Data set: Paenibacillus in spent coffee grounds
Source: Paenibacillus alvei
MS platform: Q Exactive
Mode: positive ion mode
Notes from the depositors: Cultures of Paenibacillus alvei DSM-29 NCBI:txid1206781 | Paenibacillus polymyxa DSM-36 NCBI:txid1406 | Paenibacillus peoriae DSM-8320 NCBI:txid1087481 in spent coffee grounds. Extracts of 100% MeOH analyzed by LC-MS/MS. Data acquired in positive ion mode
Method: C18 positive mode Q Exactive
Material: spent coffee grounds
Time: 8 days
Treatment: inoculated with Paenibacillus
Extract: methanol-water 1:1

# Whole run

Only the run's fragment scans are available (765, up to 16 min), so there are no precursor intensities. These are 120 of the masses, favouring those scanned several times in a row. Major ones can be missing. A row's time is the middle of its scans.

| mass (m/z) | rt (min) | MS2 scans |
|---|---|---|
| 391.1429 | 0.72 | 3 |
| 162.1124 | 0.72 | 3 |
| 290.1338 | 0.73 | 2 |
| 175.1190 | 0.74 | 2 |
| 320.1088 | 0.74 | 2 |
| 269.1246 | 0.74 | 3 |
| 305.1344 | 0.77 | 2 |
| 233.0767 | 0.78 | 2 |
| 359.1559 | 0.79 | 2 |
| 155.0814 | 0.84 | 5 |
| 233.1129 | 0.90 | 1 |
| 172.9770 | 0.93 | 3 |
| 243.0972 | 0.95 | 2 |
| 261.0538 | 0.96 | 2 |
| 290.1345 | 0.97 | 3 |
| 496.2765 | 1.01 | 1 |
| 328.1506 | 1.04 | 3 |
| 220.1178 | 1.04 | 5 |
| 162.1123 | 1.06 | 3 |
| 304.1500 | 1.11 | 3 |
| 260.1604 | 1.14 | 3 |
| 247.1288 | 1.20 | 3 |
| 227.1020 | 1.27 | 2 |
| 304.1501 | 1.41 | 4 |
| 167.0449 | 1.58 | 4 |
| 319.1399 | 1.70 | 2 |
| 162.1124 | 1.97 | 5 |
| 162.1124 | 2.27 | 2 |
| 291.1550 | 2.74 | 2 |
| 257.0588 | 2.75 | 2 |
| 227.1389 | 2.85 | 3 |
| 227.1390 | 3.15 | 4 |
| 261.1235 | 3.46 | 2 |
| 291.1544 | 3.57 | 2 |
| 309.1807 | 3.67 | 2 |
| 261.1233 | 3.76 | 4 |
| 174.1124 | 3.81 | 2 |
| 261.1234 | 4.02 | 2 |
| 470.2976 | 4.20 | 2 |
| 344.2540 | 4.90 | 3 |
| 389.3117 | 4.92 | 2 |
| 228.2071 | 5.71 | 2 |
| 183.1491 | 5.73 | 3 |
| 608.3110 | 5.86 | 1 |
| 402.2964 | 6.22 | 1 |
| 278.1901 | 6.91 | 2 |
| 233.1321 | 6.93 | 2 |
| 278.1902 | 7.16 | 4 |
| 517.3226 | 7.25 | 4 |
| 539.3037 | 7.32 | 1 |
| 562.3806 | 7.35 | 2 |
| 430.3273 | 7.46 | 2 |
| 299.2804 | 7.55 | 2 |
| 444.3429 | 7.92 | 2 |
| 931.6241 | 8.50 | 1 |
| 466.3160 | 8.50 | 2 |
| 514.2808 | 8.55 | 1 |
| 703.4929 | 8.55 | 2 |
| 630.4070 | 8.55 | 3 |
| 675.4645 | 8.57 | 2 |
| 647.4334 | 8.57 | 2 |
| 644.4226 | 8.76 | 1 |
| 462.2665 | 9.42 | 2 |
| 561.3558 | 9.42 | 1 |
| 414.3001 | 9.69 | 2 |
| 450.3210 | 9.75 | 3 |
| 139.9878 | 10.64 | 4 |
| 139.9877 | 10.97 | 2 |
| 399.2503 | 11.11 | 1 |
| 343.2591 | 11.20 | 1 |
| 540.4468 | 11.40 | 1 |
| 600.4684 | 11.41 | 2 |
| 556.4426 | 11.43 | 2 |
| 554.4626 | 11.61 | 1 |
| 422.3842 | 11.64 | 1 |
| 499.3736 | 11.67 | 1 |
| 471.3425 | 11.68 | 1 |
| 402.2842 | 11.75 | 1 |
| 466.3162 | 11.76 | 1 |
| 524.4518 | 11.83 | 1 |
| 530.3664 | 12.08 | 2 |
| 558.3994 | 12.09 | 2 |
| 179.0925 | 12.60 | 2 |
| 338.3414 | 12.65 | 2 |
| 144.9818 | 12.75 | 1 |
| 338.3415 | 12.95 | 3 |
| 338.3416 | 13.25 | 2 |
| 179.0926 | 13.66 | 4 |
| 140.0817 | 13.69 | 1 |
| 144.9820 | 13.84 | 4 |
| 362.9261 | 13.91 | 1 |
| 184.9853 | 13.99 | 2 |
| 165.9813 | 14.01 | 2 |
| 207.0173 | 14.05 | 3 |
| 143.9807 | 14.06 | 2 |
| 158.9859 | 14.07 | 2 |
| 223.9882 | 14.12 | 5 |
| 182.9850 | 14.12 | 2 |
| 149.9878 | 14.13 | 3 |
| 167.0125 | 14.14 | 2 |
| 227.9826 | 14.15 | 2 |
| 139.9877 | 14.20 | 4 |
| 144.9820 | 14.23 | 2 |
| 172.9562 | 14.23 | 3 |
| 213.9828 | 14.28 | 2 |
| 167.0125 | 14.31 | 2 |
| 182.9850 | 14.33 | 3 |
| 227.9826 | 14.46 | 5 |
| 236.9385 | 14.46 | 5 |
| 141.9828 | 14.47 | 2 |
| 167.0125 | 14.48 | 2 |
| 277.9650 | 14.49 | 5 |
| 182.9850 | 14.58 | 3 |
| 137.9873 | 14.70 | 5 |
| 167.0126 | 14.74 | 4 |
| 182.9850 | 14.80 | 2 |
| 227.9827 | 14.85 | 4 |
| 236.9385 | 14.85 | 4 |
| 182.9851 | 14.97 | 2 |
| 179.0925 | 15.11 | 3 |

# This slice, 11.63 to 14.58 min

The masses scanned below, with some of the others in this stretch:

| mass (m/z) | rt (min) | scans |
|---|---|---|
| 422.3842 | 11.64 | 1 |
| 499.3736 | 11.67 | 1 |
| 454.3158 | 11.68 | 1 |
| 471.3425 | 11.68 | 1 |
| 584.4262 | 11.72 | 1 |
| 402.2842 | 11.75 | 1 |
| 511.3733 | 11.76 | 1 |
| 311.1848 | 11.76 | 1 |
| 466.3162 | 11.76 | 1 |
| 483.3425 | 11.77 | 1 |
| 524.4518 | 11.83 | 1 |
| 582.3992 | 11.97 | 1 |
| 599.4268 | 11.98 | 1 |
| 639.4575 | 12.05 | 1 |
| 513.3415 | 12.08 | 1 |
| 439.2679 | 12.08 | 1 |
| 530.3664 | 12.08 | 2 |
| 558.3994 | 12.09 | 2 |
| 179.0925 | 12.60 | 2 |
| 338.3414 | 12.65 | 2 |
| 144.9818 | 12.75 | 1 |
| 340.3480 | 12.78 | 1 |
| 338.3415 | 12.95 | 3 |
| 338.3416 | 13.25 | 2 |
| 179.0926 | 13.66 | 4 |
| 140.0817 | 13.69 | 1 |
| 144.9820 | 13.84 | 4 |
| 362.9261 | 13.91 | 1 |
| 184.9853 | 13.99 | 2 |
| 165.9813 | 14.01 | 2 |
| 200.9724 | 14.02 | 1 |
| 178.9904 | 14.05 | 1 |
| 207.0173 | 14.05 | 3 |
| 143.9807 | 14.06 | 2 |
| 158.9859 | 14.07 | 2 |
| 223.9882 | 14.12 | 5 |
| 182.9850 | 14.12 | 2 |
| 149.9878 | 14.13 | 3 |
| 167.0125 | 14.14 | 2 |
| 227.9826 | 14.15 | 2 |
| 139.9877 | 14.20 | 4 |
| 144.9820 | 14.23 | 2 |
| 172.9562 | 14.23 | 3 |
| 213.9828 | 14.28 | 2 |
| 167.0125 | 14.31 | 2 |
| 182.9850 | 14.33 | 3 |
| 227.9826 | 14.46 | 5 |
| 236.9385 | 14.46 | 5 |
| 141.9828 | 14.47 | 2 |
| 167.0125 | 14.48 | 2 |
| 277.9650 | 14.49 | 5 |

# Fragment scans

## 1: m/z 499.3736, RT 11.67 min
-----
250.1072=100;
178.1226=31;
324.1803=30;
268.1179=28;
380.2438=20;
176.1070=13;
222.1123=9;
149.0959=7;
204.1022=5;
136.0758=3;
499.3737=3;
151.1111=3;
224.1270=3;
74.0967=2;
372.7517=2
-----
Ranked ion formulas (unconfirmed): C27H51N2O6+, score 0.67. Under C27H51N2O6+: assigned ions: 268.1179 C13H18NO5+, 250.1072 C13H16NO4+, 222.1123 C12H16NO3+, 204.1022 C12H14NO2+, 178.1226 C11H16NO+, 176.1070 C11H14NO+, 149.0959 C10H13O+. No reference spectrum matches.

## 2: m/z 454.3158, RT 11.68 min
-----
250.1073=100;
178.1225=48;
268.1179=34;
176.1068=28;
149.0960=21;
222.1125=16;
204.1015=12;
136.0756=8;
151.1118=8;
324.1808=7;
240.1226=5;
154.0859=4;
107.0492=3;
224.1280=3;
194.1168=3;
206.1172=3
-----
Ranked ion formulas (unconfirmed): C25H44NO6+, score 0.48. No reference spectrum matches.

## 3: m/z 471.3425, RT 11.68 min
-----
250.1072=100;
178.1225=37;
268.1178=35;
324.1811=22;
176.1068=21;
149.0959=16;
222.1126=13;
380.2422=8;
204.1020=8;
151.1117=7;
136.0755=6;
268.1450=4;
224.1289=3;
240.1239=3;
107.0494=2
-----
Ion formula probably C25H47N2O6+. Another ion of the same compound would help confirm this.
Peaks: 250.1072: C13H16NO4+ | 222.1126: C12H16NO3+ | 204.1020: C12H14NO2+ | 178.1225: C11H16NO+ | 176.1068: C11H14NO+ | 151.1117: C10H15O+ | 149.0959: C10H13O+ | 136.0755: C8H10NO+

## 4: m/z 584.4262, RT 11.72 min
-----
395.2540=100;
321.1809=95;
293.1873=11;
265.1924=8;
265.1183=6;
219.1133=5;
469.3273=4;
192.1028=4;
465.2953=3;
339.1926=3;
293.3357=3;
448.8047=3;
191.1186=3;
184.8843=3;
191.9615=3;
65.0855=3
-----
Ion formula probably C31H58N3O7+. Another ion of the same compound would help confirm this.
Peaks: 469.3273: C25H45N2O6+ loss of C6H13NO | 395.2540: C21H35N2O5+ loss of C10H23NO2 | 321.1809: C17H25N2O4+ | 265.1183: C13H17N2O4+ | 219.1133: C12H15N2O2+

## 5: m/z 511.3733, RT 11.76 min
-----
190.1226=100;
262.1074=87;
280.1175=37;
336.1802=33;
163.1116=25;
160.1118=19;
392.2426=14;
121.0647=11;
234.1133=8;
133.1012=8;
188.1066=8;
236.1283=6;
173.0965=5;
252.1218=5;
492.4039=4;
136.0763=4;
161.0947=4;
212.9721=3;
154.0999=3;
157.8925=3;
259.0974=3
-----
Ranked ion formulas (unconfirmed): C28H51N2O6+, score 0.53. Under C28H51N2O6+: assigned ions: 280.1175 C14H18NO5+, 262.1074 C14H16NO4+, 236.1283 C13H18NO3+, 234.1133 C13H16NO3+, 190.1226 C12H16NO+, 188.1066 C12H14NO+, 173.0965 C12H13O+, 163.1116 C11H15O+, 160.1118 C11H14N+, 136.0763 C8H10NO+, 133.1012 C10H13+, 121.0647 C8H9O+. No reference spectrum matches.

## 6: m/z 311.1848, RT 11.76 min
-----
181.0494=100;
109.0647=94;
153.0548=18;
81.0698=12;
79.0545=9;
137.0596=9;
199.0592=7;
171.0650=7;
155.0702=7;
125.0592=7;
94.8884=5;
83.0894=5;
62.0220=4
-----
C17H27O5+; most likely C17H26O5 as [M+H]+. No structure assigned.
Structure candidates for C17H26O5 [M+H]+, most likely first: CC(C)COC(=O)C1=C(C(=O)OCC(C)C)C2(C)CCC1O2: 11% | dibutyl 3-oxatricyclo[3.2.1.02,4]octane-6,7-dicarboxylate, CCCCOC(=O)C1C2CC(C3OC23)C1C(=O)OCCCC: 5% | something else: 84%
Peaks: 199.0592: C9H11O5+ loss of C8H16 | 181.0494: C9H9O4+ loss of C8H18O | 171.0650: C8H11O4+ loss of C9H16O | 155.0702: C8H11O3+ loss of C9H16O2 | 153.0548: C8H9O3+ loss of C9H18O2 | 137.0596: C8H9O2+ loss of C9H18O3 | 125.0592: C7H9O2+ loss of C10H18O3 | 109.0647: C7H9O+ | 81.0698: C6H9+ | 79.0545: C6H7+

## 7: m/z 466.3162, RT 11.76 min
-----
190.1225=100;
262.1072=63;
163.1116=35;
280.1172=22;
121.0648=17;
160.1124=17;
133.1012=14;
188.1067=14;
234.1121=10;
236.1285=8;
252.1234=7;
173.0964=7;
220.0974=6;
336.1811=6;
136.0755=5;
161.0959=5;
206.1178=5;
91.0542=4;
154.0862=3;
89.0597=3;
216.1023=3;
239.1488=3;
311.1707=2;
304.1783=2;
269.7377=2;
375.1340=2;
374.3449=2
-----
Ranked ion formulas (unconfirmed): C26H44NO6+, score 0.76. Under C26H44NO6+: assigned product ions: 336.1811 C18H26NO5+, 280.1172 C14H18NO5+, 252.1234 C13H18NO4+, 236.1285 C13H18NO3+, 234.1121 C13H16NO3+, 220.0974 C12H14NO3+, 206.1178 C12H16NO2+, 190.1225 C12H16NO+, 188.1067 C12H14NO+, 173.0964 C12H13O+, 163.1116 C11H15O+, 161.0959 C11H13O+, 160.1124 C11H14N+, 136.0755 C8H10NO+, 133.1012 C10H13+, 121.0648 C8H9O+. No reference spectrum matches.

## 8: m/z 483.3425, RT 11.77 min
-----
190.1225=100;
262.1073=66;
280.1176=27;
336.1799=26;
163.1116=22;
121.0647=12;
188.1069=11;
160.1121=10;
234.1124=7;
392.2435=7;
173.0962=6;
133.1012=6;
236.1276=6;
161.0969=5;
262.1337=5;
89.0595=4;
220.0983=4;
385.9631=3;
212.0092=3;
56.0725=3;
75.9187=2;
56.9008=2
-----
Ranked ion formulas (unconfirmed): C26H47N2O6+, score 0.35. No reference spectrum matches.

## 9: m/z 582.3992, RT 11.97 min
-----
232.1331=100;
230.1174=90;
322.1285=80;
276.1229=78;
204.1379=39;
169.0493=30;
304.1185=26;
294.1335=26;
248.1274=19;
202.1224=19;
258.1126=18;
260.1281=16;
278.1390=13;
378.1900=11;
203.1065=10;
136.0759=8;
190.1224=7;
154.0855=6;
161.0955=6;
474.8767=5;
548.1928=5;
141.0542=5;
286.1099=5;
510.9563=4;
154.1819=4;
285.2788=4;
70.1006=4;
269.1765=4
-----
Formula: undetermined. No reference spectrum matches.

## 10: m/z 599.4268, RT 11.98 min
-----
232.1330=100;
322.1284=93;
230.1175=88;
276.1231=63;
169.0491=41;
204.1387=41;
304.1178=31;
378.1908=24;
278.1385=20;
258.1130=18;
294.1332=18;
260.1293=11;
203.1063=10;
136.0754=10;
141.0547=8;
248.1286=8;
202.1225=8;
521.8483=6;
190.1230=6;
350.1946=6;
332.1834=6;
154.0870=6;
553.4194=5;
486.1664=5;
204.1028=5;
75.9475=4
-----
Ion formula probably C32H59N2O8+. Another ion of the same compound would help confirm this.
Peaks: 553.4194: C31H57N2O6+ loss of CH2O2 | 322.1284: C16H20NO6+ | 304.1178: C16H18NO5+ | 294.1332: C15H20NO5+ | 278.1385: C15H20NO4+ | 276.1231: C15H18NO4+ | 258.1130: C15H16NO3+ | 248.1286: C14H18NO3+ | 232.1330: C14H18NO2+ | 230.1175: C14H16NO2+ | 204.1387: C13H18NO+ | 204.1028: C12H14NO2+ | 203.1063: C13H15O2+ | 202.1225: C13H16NO+ | 190.1230: C12H16NO+ | 169.0491: C8H9O4+ | 154.0870: C8H12NO2+ | 141.0547: C7H9O3+ | 136.0754: C8H10NO+

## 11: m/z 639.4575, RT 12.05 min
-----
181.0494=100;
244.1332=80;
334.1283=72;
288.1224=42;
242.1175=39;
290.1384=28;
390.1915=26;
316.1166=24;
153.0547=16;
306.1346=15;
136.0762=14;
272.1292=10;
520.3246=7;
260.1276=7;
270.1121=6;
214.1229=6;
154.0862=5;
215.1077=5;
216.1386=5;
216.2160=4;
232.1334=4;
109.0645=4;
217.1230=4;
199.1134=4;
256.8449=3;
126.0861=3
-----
Formula: undetermined. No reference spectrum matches.

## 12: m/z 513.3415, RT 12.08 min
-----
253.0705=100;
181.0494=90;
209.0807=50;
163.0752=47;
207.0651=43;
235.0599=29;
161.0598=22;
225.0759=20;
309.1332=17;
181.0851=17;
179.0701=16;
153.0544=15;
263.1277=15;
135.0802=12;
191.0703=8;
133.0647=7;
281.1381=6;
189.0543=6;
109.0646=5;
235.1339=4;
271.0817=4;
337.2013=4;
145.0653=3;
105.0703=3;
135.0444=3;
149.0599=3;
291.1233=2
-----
C28H49O8+; most likely C28H48O8 as [M+H]+. No structure assigned.
Peaks: 281.1381: C15H21O5+ | 271.0817: C12H15O7+ | 263.1277: C15H19O4+ | 253.0705: C12H13O6+ | 235.0599: C12H11O5+ | 225.0759: C11H13O5+ | 209.0807: C11H13O4+ | 207.0651: C11H11O4+ | 191.0703: C11H11O3+ | 189.0543: C11H9O3+ | 181.0851: C10H13O3+ | 181.0494: C9H9O4+ | 179.0701: C10H11O3+ | 163.0752: C10H11O2+ | 161.0598: C10H9O2+ | 153.0544: C8H9O3+ | 135.0802: C9H11O+ | 133.0647: C9H9O+ | 109.0646: C7H9O+

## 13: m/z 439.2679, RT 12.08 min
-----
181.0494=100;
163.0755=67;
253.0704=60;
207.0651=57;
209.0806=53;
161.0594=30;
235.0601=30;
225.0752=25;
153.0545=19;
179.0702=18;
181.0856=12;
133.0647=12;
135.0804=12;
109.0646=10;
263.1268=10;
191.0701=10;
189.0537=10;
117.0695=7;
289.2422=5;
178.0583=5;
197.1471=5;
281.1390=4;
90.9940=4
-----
Ranked ion formulas (unconfirmed): C24H39O7+, score 0.34. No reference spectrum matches.

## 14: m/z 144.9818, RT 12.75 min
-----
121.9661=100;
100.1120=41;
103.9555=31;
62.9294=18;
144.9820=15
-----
Reads as inorganic or metal-containing ion.

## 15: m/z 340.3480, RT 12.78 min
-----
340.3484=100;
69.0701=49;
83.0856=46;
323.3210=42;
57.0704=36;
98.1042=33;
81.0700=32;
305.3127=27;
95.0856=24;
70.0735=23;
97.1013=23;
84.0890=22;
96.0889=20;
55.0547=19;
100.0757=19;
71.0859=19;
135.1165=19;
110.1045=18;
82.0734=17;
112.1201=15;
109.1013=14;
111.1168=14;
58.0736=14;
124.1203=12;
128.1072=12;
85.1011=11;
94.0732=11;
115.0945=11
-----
Ion formula probably C22H44NO+. The selected precursor is its M+2 isotope peak.

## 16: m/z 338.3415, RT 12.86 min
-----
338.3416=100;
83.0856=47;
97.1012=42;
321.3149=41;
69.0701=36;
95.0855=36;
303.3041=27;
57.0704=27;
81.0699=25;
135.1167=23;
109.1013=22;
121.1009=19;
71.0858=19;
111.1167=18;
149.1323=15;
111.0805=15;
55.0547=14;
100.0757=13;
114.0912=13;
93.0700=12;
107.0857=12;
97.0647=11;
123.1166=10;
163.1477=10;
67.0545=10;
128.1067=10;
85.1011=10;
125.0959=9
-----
C22H44NO+; most likely C22H43NO as [M+H]+. No structure assigned.
Peaks: 338.3416: precursor | 321.3149: C22H41O+ loss of NH3 | 303.3041: C22H39+ loss of H2O + NH3 | 163.1477: C12H19+ | 149.1323: C11H17+ | 135.1167: C10H15+ | 128.1067: C7H14NO+ | 125.0959: C8H13O+ | 123.1166: C9H15+ | 121.1009: C9H13+ | 114.0912: C6H12NO+ | 111.1167: C8H15+ | 111.0805: C7H11O+ | 109.1013: C8H13+ | 107.0857: C8H11+ | 100.0757: C5H10NO+ | 97.1012: C7H13+ | 97.0647: C6H9O+ | 95.0855: C7H11+ | 93.0700: C7H9+ | 85.1011: C6H13+ | 83.0856: C6H11+ | 81.0699: C6H9+ | 71.0858: C5H11+ | 69.0701: C5H9+ | 67.0545: C5H7+ | 57.0704: C4H9+ | 55.0547: C4H7+

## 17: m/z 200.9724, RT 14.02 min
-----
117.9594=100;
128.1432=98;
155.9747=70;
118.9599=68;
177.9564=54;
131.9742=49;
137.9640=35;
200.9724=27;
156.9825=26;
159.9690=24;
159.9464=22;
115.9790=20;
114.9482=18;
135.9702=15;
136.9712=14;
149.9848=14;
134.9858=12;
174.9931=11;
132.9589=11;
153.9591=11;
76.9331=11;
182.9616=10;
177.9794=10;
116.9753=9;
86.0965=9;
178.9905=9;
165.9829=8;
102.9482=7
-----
Reads as inorganic or metal-containing ion.

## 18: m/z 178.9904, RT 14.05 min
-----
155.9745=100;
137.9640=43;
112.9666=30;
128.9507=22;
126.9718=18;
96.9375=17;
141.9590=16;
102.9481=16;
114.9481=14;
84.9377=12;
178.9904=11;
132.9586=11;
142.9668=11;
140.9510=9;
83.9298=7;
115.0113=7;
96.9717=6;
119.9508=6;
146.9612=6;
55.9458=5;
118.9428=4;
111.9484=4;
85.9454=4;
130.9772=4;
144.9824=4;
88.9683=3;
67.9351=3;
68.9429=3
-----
Reads as inorganic or metal-containing ion.

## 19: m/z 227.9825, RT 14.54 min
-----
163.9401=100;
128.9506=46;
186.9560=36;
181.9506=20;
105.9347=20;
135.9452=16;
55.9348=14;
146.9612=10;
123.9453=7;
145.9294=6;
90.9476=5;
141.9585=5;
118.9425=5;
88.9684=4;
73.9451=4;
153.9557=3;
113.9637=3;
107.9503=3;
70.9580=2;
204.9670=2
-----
Reads as inorganic or metal-containing ion.

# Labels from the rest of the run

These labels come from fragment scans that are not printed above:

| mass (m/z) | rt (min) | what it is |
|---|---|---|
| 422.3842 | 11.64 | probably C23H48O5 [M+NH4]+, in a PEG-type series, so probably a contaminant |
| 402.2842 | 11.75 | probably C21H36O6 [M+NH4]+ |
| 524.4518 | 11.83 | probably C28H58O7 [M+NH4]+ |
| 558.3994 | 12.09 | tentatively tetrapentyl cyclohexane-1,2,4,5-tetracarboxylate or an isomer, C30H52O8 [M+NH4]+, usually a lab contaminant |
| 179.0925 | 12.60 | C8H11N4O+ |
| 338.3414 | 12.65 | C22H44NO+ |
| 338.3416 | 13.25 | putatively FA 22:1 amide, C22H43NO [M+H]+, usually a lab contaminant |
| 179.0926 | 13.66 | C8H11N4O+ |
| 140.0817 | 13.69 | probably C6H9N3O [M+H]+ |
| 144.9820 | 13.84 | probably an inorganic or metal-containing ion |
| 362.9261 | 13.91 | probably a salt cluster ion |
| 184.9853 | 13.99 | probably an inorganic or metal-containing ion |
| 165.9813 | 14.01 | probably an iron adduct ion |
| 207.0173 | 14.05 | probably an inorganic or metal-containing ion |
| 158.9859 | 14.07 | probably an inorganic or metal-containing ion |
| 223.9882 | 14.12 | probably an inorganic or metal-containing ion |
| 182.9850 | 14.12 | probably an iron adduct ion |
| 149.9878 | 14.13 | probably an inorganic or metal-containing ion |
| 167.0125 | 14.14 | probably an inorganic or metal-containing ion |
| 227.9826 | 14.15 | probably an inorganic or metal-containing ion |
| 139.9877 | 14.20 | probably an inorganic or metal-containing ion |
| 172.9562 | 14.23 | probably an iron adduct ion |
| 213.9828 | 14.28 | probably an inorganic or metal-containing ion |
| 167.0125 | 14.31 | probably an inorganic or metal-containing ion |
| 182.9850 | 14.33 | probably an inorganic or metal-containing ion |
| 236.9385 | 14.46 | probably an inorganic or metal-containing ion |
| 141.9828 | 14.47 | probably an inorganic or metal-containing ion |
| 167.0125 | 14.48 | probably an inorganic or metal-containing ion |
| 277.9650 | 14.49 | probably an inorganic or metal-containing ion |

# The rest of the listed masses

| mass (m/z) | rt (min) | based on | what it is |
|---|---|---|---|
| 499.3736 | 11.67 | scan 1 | unlabelled |
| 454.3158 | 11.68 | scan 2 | unlabelled |
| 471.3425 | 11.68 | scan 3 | tentatively C25H47N2O6+ |
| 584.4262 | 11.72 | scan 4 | tentatively C31H58N3O7+ |
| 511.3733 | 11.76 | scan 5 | unlabelled |
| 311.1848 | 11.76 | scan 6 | probably C17H26O5 [M+H]+ |
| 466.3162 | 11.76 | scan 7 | unlabelled |
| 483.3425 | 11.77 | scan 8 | unlabelled |
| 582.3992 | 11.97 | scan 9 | unlabelled |
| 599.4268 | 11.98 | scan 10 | tentatively C32H59N2O8+ |
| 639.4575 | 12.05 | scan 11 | unlabelled |
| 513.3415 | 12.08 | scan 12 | probably C28H48O8 [M+H]+ |
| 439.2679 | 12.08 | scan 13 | unlabelled |
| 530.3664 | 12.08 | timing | probably [M+NH4]+ of the molecule that gives 513.3415 (C28H48O8) |
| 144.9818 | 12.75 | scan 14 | probably an inorganic or metal-containing ion |
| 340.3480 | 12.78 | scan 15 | perhaps an isotope peak of C22H44NO+ |
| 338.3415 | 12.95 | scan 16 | probably C22H43NO [M+H]+ |
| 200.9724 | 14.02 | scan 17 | probably an inorganic or metal-containing ion |
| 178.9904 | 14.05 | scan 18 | probably an inorganic or metal-containing ion |
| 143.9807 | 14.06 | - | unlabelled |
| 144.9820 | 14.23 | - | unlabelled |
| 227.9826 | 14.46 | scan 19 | probably an inorganic or metal-containing ion |

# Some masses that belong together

- At 12.08 min, 2 masses probably come from one molecule, C28H48O8: 513.3415 [M+H]+ and 530.3664 [M+NH4]+.